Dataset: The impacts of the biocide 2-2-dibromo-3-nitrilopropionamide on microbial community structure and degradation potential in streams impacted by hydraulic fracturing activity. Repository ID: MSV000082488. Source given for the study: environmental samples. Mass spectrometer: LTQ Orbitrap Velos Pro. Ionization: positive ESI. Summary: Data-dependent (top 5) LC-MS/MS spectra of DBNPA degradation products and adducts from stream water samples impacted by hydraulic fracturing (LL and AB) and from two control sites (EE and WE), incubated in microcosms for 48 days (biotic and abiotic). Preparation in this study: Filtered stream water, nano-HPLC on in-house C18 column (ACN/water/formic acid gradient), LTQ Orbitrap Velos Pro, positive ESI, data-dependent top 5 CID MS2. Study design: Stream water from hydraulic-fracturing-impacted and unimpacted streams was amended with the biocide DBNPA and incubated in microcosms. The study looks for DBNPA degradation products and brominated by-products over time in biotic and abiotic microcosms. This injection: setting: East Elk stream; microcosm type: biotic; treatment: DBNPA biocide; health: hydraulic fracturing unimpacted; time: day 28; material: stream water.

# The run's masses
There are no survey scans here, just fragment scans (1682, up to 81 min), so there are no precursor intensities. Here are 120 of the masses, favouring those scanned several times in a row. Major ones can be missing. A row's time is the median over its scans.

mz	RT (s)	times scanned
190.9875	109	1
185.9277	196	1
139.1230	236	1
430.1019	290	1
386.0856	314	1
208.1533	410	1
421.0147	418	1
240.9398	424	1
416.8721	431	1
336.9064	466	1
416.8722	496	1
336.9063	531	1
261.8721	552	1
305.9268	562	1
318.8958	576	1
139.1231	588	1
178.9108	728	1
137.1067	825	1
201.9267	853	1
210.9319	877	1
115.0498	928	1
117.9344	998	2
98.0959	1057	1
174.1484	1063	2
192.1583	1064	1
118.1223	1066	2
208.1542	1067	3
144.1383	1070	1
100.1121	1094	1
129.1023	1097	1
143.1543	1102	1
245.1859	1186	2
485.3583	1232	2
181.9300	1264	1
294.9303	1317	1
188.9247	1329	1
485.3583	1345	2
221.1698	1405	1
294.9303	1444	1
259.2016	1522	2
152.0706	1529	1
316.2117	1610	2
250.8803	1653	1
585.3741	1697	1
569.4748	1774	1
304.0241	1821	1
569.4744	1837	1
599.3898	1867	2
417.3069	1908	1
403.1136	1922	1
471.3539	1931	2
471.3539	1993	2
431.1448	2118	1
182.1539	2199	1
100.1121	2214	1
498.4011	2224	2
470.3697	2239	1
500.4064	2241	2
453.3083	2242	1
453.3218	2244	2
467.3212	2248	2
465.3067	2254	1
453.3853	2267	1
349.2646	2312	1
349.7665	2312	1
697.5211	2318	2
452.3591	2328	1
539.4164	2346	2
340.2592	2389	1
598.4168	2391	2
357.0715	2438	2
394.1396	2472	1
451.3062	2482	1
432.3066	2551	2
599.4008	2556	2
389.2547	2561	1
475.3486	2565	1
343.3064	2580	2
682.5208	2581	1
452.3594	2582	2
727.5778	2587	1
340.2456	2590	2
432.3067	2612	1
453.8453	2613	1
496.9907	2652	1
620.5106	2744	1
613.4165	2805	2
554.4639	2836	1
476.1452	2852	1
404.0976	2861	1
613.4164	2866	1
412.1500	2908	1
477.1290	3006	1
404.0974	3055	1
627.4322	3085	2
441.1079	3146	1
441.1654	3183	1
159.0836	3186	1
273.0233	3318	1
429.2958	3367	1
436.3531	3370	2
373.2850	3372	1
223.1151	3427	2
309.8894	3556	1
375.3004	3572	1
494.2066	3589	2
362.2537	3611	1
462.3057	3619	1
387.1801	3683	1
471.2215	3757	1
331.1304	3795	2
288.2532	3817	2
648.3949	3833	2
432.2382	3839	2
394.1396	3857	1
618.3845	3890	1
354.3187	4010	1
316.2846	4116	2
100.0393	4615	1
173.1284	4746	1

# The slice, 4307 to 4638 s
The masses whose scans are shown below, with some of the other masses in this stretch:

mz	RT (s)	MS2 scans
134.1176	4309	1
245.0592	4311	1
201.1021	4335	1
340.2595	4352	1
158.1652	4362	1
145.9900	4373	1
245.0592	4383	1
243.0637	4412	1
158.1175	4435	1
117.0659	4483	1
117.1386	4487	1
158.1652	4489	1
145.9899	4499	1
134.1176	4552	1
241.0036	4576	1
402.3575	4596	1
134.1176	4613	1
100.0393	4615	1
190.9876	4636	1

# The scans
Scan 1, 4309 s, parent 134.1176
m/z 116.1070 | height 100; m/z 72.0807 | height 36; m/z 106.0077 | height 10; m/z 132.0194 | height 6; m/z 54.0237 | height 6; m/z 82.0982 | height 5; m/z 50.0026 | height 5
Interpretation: C6H16NO2+; most likely C6H15NO2 as [M+H]+. No structure assigned.
Assigned peaks:
  m/z 72.0807 C4H10N+ (loss of C2H6O2)
  m/z 116.1070 C6H14NO+ (loss of H2O)

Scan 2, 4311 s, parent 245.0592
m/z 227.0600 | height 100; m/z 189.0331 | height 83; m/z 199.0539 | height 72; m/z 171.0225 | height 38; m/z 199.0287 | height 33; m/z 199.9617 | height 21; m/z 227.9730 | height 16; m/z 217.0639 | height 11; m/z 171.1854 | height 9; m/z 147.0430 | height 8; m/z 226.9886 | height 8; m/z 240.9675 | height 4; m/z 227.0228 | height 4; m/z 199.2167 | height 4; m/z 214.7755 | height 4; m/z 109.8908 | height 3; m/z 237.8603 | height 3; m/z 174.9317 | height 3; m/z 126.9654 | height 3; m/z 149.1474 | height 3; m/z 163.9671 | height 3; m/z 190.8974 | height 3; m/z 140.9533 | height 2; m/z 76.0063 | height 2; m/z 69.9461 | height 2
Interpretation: Neutral losses: CO to 217.0639, CH2O2 to 199.0539.

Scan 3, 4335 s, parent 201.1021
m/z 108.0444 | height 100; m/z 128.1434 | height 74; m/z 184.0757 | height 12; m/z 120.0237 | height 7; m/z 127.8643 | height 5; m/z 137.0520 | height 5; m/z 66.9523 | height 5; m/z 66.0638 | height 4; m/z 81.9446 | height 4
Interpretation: [M+H]+ of C12H12N2O; probably 4,4`-Oxydianiline, Nc1ccc(Oc2ccc(N)cc2)cc1 or a near isomer.
Structure candidates for C12H12N2O [M+H]+, most likely first:
  4,4`-Oxydianiline, Nc1ccc(Oc2ccc(N)cc2)cc1 0.46
  none of these 0.54
Assigned peaks:
  m/z 108.0444 C6H6NO+ (loss of C6H7N)
  m/z 184.0757 C12H10NO+ (loss of NH3)

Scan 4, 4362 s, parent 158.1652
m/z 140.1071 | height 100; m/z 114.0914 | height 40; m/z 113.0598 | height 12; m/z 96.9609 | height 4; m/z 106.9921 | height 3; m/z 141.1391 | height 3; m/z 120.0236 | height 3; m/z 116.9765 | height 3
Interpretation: Best ion formula, uncertain: C8H20N3+. The call may need more than this one scan. Much of the strong signal is not assigned to this ion.

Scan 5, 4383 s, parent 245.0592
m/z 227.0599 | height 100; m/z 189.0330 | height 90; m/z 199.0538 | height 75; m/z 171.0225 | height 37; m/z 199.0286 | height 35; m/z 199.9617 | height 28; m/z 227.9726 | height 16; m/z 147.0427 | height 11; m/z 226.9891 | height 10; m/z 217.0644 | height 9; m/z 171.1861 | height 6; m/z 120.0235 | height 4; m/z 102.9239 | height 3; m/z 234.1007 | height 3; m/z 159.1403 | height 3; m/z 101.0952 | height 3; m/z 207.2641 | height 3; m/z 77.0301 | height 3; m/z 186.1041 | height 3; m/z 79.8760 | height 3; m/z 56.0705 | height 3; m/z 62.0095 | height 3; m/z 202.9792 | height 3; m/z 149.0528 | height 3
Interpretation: Neutral losses: CH2O2 to 199.0538.

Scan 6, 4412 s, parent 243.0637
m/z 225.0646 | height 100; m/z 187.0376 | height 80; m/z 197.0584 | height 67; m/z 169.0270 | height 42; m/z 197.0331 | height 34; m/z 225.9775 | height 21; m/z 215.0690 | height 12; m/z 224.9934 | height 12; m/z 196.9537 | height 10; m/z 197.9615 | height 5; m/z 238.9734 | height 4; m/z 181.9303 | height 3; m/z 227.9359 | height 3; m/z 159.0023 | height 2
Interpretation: Neutral losses: CO to 215.0690, CH2O2 to 197.0584.

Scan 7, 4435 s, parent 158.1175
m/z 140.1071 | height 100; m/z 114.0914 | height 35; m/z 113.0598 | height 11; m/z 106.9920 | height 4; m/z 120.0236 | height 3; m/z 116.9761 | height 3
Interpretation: C8H16NO2+; most likely C8H15NO2 as [M+H]+. No structure assigned.
Assigned peaks:
  m/z 113.0598 C6H9O2+ (loss of C2H7N)
  m/z 114.0914 C6H12NO+ (loss of C2H4O)
  m/z 140.1071 C8H14NO+ (loss of H2O)

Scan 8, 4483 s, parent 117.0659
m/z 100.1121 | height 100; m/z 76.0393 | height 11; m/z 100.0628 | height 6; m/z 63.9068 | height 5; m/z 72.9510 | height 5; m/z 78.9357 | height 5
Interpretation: Unassigned.

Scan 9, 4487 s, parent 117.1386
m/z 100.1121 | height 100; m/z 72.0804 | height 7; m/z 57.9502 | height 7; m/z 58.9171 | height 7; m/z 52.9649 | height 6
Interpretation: C6H17N2+; most likely C6H16N2 as [M+H]+. No structure assigned.
Structure candidates for C6H16N2 [M+H]+, most likely first:
  1-N'-ethylbutane-1,1-diamine, CCCC(N)NCC 0.05
  1,6-Hexanediamine, NCCCCCCN 0.04
  1-N'-ethyl-2-methylpropane-1,1-diamine, CCNC(N)C(C)C 0.03
  none of these 0.88
Assigned peaks:
  m/z 72.0804 C4H10N+ (loss of C2H7N)
  m/z 100.1121 C6H14N+ (loss of NH3)

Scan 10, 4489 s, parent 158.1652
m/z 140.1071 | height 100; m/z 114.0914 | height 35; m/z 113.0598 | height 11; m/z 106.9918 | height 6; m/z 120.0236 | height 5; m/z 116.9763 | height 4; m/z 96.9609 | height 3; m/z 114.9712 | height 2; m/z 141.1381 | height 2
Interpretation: Composition C8H20N3+; not identified further. This ion alone may not settle the call. Much of the strong signal is not assigned to this ion.

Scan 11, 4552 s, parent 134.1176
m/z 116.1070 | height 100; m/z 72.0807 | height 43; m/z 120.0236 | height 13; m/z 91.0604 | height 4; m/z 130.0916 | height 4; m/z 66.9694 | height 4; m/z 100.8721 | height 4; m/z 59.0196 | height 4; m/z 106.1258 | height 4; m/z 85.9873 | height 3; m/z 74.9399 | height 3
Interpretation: Best ion formula, uncertain: C6H16NO2+. The call may need more than this one scan.
Assigned peaks:
  m/z 72.0807 C4H10N+ (loss of C2H6O2)
  m/z 116.1070 C6H14NO+ (loss of H2O)

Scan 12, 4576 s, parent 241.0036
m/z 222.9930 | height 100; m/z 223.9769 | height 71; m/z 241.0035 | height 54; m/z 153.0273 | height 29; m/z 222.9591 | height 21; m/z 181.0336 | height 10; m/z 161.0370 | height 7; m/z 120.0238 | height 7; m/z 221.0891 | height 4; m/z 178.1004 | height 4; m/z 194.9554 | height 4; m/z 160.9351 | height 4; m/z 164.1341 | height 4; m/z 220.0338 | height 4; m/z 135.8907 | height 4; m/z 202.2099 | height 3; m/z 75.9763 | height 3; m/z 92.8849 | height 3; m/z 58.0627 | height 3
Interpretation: Neutral losses: NH3 to 223.9769, H2O to 222.9930.

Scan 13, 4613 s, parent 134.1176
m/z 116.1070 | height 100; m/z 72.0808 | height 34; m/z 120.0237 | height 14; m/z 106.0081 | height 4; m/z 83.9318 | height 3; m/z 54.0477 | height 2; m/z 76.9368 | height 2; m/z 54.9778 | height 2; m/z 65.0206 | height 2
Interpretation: C6H16NO2+; most likely C6H15NO2 as [M+H]+. No structure assigned.
Assigned peaks:
  m/z 72.0808 C4H10N+ (loss of C2H6O2)
  m/z 116.1070 C6H14NO+ (loss of H2O)

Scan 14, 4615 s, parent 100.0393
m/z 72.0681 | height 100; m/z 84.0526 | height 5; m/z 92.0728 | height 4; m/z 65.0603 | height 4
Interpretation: Best ion formula, uncertain: C4H6NO2+. Much of the strong signal is not assigned to this ion.

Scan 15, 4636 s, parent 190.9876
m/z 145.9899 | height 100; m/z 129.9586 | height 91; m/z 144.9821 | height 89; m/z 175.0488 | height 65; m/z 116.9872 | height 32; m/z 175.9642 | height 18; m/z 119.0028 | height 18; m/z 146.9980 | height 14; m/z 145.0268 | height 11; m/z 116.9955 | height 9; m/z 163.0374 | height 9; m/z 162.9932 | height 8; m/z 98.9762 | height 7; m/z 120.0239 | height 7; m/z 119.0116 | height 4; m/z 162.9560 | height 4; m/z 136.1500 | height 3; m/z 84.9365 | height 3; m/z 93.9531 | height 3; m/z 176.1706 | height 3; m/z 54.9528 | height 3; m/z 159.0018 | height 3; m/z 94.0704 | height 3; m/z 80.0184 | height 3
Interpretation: Reads as iron adduct ion (FeC4H9NO4+).

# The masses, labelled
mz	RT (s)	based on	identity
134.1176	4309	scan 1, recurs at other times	probably C6H15NO2 [M+H]+ (perhaps background, or a peak's tail)
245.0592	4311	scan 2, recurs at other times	no label (perhaps background, or a peak's tail)
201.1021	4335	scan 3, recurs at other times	likely 4,4`-Oxydianiline or an isomer, C12H12N2O [M+H]+, usually a lab contaminant (perhaps background, or a peak's tail)
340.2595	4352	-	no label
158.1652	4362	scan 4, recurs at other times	tentatively C8H20N3+ (the spectrum may be mixed) (perhaps background, or a peak's tail)
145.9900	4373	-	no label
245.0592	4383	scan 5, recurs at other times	no label (perhaps background, or a peak's tail)
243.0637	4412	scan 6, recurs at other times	no label (perhaps background, or a peak's tail)
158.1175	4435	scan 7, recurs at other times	probably C8H15NO2 [M+H]+ (perhaps background, or a peak's tail)
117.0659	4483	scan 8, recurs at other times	no label (perhaps background, or a peak's tail)
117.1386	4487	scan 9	probably C6H16N2 [M+H]+
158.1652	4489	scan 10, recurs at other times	probably C8H20N3+ (the spectrum may be mixed) (perhaps background, or a peak's tail)
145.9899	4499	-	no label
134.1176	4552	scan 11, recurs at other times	tentatively C6H16NO2+ (perhaps background, or a peak's tail)
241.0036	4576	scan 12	no label
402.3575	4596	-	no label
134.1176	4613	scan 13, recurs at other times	probably C6H15NO2 [M+H]+ (perhaps background, or a peak's tail)
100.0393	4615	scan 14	tentatively C4H6NO2+ (the spectrum may be mixed)
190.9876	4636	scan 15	probably an iron adduct ion